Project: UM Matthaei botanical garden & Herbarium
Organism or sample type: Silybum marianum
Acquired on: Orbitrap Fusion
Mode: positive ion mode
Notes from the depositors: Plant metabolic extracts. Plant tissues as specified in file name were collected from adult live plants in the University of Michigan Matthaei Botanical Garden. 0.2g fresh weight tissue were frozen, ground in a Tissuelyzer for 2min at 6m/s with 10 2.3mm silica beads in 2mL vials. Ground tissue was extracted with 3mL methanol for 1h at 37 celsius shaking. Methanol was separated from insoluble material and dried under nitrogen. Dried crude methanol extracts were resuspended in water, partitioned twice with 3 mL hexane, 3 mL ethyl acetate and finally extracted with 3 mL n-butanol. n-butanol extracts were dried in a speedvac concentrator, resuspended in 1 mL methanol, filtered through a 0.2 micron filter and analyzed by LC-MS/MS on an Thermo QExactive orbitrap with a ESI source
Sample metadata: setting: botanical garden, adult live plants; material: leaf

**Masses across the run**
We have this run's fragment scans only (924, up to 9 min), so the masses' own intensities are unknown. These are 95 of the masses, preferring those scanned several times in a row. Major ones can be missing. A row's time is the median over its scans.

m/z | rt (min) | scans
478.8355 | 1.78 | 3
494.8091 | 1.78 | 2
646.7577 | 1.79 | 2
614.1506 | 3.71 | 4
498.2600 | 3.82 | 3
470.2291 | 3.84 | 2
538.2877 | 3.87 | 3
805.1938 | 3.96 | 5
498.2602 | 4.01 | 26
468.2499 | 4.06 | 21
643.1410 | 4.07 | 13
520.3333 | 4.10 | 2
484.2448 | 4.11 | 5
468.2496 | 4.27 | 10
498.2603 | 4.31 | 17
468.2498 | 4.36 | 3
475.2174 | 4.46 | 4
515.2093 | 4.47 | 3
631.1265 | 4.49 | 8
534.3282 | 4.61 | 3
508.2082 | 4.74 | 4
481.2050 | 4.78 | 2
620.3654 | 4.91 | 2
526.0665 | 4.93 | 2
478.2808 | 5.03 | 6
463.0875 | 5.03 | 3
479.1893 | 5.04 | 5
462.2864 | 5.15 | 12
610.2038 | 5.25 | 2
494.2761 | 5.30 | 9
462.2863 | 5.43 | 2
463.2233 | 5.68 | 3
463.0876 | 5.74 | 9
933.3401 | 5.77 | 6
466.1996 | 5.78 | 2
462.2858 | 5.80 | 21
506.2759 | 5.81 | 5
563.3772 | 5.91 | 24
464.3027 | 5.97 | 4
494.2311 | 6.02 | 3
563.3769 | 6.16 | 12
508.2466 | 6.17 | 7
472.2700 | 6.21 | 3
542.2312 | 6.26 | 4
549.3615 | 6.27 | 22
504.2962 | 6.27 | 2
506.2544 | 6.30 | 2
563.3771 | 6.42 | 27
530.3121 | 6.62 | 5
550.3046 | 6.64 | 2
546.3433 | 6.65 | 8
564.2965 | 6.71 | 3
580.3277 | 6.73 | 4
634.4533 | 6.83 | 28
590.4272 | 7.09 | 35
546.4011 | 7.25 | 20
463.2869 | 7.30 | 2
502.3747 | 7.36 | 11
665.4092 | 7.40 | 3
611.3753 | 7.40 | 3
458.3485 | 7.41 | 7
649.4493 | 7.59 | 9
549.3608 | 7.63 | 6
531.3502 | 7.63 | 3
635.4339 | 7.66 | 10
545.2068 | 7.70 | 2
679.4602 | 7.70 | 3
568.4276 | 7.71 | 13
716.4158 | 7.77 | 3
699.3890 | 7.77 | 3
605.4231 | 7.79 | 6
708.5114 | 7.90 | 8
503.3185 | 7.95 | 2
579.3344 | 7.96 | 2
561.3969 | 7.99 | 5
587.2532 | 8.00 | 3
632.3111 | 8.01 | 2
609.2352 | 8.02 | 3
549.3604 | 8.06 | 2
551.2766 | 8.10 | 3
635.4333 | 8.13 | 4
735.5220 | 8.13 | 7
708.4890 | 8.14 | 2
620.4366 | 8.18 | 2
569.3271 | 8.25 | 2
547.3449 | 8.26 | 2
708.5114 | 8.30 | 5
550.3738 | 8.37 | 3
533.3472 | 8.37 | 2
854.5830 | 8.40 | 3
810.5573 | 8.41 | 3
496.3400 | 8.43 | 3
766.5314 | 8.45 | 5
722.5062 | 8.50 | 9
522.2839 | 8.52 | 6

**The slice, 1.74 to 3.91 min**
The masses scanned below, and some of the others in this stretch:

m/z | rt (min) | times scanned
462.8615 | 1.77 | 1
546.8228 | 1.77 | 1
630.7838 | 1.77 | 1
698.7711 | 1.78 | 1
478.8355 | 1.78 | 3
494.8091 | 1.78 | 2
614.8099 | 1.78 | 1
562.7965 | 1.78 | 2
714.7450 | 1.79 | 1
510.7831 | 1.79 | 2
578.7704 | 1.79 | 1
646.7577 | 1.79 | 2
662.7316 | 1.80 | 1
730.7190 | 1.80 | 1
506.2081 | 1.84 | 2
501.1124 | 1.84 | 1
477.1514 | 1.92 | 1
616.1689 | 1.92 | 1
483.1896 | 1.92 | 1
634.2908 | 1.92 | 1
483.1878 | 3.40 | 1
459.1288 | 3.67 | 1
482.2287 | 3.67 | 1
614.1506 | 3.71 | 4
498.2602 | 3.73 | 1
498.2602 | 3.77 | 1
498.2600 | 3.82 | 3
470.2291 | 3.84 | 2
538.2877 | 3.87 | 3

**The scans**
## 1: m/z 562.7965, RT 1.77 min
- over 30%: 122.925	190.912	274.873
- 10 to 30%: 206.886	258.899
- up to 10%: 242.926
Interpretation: Likely inorganic or metal-containing ion.

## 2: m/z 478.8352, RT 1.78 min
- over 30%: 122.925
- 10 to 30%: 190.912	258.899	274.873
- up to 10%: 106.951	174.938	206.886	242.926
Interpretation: Likely inorganic or metal-containing ion.

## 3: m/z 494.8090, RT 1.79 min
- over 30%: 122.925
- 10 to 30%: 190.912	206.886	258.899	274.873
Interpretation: Likely inorganic or metal-containing ion.

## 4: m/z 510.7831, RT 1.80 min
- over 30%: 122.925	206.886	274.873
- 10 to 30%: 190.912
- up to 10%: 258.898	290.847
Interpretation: Likely inorganic or metal-containing ion.

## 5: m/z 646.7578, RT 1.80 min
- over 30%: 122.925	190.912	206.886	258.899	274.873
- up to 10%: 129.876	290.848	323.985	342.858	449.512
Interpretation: Likely inorganic or metal-containing ion.

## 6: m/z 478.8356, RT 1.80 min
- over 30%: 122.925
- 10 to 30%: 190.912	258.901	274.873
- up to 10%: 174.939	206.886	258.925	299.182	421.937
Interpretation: Likely inorganic or metal-containing ion.

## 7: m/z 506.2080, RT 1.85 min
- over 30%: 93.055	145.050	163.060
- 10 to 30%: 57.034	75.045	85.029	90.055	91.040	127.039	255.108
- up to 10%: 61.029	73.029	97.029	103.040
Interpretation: Best ion formula, uncertain: C18H36NO15+.
Peak assignments: m/z 57.034 C3H5O+ | m/z 61.029 C2H5O2+ | m/z 75.045 C3H7O2+ | m/z 85.029 C4H5O2+ | m/z 91.040 C3H7O3+ | m/z 93.055 C3H9O3+ | m/z 97.029 C5H5O2+ | m/z 127.039 C6H7O3+ | m/z 145.050 C6H9O4+ | m/z 163.060 C6H11O5+ | m/z 255.108 C9H19O8+

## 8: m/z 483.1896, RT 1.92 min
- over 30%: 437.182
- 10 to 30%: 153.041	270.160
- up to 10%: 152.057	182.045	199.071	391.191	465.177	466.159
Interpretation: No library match. Ranked ion formulas (unconfirmed): C24H27N4O7+ 0.18.

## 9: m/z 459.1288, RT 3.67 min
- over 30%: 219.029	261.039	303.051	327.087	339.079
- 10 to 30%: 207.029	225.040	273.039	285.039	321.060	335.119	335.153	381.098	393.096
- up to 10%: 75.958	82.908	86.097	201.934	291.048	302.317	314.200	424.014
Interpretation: Composition C23H23O10+; not identified further.
Peak assignments: m/z 207.029 C10H7O5+ | m/z 219.029 C11H7O5+ | m/z 225.040 C10H9O6+ | m/z 261.039 C13H9O6+ | m/z 273.039 C14H9O6+ | m/z 285.039 C15H9O6+ | m/z 303.051 C15H11O7+ | m/z 321.060 C15H13O8+ | m/z 327.087 C18H15O6+ | m/z 381.098 C21H17O7+ | m/z 393.096 C22H17O7+

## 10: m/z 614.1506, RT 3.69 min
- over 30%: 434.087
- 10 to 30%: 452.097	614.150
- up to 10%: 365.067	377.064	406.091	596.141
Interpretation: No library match. No formula scored well. Mass differences fit C6H10O5 to 452.097, C6H12O6 to 434.087.

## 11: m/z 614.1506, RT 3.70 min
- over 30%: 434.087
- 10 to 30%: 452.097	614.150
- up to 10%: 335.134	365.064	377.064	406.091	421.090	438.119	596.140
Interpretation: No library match. No formula scored well. Mass differences fit C6H10O5 to 452.097, C6H12O6 to 434.087.

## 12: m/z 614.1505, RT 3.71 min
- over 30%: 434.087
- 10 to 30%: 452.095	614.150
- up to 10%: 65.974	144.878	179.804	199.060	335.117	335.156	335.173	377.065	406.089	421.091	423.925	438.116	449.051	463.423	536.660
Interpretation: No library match. Ranked ion formulas (unconfirmed): C29H28NO14+ 0.84. If C29H28NO14+: fragments: 434.087 C23H16NO8+, 421.091 C23H17O8+. Mass differences fit C6H12O6 to 434.087.

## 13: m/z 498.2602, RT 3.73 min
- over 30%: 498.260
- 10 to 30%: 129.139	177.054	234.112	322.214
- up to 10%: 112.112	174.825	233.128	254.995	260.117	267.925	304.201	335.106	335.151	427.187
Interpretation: Tentatively COc1cc(C=CC(=O)N(CCCCNCCCN)C(=O)C=Cc2ccc(O)c(OC)c2)ccc1O or a related isomer (C27H35N3O6, [M+H]+).
Peak assignments: m/z 112.112 C7H14N+ | m/z 129.139 C7H17N2+ | m/z 177.054 C10H9O3+ | m/z 233.128 C13H17N2O2+ | m/z 234.112 C13H16NO3+ | m/z 260.117 C14H16N2O3+• | m/z 304.201 C17H26N3O2+ | m/z 322.214 C17H28N3O3+ | m/z 335.151 C21H21NO3+• | m/z 427.187 C23H27N2O6+ | m/z 498.260 precursor

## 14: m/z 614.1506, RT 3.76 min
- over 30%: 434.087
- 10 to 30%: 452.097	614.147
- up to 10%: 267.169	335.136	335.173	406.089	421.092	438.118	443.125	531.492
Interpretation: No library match. Ranked ion formulas (unconfirmed): C29H28NO14+ 0.75. If C29H28NO14+: assigned product ions: 452.097 C23H18NO9+, 438.118 C23H20NO8+, 434.087 C23H16NO8+, 421.092 C23H17O8+. Mass differences fit C6H10O5 to 452.097, C6H12O6 to 434.087.

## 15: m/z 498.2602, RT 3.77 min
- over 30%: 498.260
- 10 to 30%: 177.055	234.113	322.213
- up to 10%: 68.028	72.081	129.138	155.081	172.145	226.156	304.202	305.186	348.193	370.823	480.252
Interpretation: Di-feruloyl-spermidine, COc1cc(C=CC(=O)NCCCCNCCCNC(=O)C=Cc2ccc(O)c(OC)c2)ccc1O or a close isomer (C27H35N3O6, [M+H]+). Class: Phenols.
Ranked candidates for C27H35N3O6 [M+H]+: Di-feruloyl-spermidine, COc1cc(C=CC(=O)NCCCCNCCCNC(=O)C=Cc2ccc(O)c(OC)c2)ccc1O: 41% | COc1cc(C=CC(=O)NCCCN(CCCCN)C(=O)C=Cc2ccc(O)c(OC)c2)ccc1O: 14% | COc1cc(C=CC(=O)NCCCCN(CCCN)C(=O)C=Cc2ccc(O)c(OC)c2)ccc1O: 10% | not listed: 35%
Peak assignments: m/z 72.081 C4H10N+ | m/z 129.138 C7H17N2+ | m/z 155.081 C7H11N2O2+ | m/z 172.145 C8H18N3O+ | m/z 177.055 C10H9O3+ | m/z 226.156 C11H20N3O2+ | m/z 234.113 C13H16NO3+ | m/z 304.202 C17H26N3O2+ | m/z 305.186 C17H25N2O3+ | m/z 322.213 C17H28N3O3+ | m/z 348.193 C18H26N3O4+ | m/z 480.252 C27H34N3O5+ | m/z 498.260 precursor

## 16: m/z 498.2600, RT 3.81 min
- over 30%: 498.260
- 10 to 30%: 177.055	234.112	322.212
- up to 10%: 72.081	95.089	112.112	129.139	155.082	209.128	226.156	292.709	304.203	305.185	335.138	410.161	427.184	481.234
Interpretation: C27H36N3O6+; most likely C27H35N3O6 as [M+H]+. No structure assigned.
Peak assignments: m/z 72.081 C4H10N+ | m/z 112.112 C7H14N+ | m/z 129.139 C7H17N2+ | m/z 155.082 C7H11N2O2+ | m/z 177.055 C10H9O3+ | m/z 209.128 C11H17N2O2+ | m/z 226.156 C11H20N3O2+ | m/z 234.112 C13H16NO3+ | m/z 304.203 C17H26N3O2+ | m/z 305.185 C17H25N2O3+ | m/z 322.212 C17H28N3O3+ | m/z 335.138 C20H19N2O3+ | m/z 410.161 C23H24NO6+ | m/z 481.234 C27H33N2O6+ | m/z 498.260 precursor

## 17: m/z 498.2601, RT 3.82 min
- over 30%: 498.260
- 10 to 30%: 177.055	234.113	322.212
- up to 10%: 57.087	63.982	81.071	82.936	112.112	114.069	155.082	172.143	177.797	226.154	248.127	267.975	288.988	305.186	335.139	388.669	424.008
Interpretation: C27H36N3O6+; most likely C27H35N3O6 as [M+H]+. No structure assigned.
Peak assignments: m/z 112.112 C7H14N+ | m/z 155.082 C7H11N2O2+ | m/z 177.055 C10H9O3+ | m/z 234.113 C13H16NO3+ | m/z 248.127 C14H18NO3+ | m/z 305.186 C17H25N2O3+ | m/z 322.212 C17H28N3O3+ | m/z 335.139 C20H19N2O3+ | m/z 498.260 precursor

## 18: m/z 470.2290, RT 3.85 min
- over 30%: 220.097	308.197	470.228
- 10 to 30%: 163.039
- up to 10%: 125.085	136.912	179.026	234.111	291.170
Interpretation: Tentatively NCCCN(CCCCNC(=O)C=Cc1ccc(O)c(O)c1)C(=O)C=Cc1ccc(O)c(O)c1 or a related isomer (C25H31N3O6, [M+H]+).
Peak assignments: m/z 163.039 C9H7O3+ | m/z 220.097 C12H14NO3+ | m/z 234.111 C13H16NO3+ | m/z 291.170 C16H23N2O3+ | m/z 308.197 C16H26N3O3+ | m/z 470.228 precursor

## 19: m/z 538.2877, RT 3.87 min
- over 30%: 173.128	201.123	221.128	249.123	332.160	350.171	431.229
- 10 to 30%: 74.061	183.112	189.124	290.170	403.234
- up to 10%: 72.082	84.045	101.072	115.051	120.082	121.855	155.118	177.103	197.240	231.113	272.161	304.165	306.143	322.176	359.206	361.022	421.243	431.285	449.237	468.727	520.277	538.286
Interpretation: C25H40N5O8+; most likely C25H39N5O8 as [M+H]+. No structure assigned. Class: Carboxylic acids and derivatives.
Ranked candidates for C25H39N5O8 [M+H]+: CC(NC(=O)C(NC(=O)C(NC(=O)C(Cc1ccccc1)NC(=O)C(N)C(C)O)C(C)O)C(C)C)C(=O)O (in silico): 16% | not listed: 84%
Peak assignments: m/z 72.082 C4H10N+ | m/z 74.061 C3H8NO+ | m/z 84.045 C4H6NO+ | m/z 120.082 C8H10N+ | m/z 155.118 C8H15N2O+ | m/z 173.128 C8H17N2O2+ | m/z 183.112 C9H15N2O2+ | m/z 189.124 C8H17N2O3+ | m/z 201.123 C9H17N2O3+ | m/z 221.128 C12H17N2O2+ | m/z 231.113 C13H15N2O2+ | m/z 249.123 C13H17N2O3+ | m/z 272.161 C12H22N3O4+ | m/z 290.170 C12H24N3O5+ | m/z 304.165 C16H22N3O3+ | m/z 322.176 C16H24N3O4+ | m/z 332.160 C17H22N3O4+ | m/z 350.171 C17H24N3O5+ | m/z 431.229 C22H31N4O5+ | m/z 520.277 C25H38N5O7+ | m/z 538.286 precursor

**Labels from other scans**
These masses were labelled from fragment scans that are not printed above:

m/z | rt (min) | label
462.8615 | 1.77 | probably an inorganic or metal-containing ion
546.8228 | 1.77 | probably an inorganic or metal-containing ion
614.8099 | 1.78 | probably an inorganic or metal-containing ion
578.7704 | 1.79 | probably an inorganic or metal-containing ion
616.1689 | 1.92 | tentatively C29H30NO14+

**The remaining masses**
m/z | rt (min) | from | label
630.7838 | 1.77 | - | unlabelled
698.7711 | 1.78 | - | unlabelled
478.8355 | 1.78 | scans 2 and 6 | probably an inorganic or metal-containing ion
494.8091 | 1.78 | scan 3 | probably an inorganic or metal-containing ion
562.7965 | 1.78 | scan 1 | probably an inorganic or metal-containing ion
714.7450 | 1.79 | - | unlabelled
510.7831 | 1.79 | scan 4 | probably an inorganic or metal-containing ion
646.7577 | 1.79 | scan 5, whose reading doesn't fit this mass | unlabelled
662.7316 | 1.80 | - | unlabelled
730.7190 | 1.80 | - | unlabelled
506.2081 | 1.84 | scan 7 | tentatively C18H36NO15+
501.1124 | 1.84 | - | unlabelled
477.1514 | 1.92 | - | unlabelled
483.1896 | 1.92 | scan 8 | unlabelled
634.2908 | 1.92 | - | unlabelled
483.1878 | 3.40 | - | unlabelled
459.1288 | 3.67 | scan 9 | C23H23O10+
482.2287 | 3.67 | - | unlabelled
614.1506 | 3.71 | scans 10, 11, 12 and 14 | unlabelled
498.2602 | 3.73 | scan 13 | tentatively COc1cc(C=CC(=O)N(CCCCNCCCN)C(=O)C=Cc2ccc(O)c(OC)c2)ccc1O or an isomer, C27H35N3O6 [M+H]+
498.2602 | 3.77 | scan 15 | Di-feruloyl-spermidine or an isomer, C27H35N3O6 [M+H]+
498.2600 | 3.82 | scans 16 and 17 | probably C27H35N3O6 [M+H]+
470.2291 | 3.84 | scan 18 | tentatively NCCCN(CCCCNC(=O)C=Cc1ccc(O)c(O)c1)C(=O)C=Cc1ccc(O)c(O)c1 or an isomer, C25H31N3O6 [M+H]+
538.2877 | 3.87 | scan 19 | probably C25H39N5O8 [M+H]+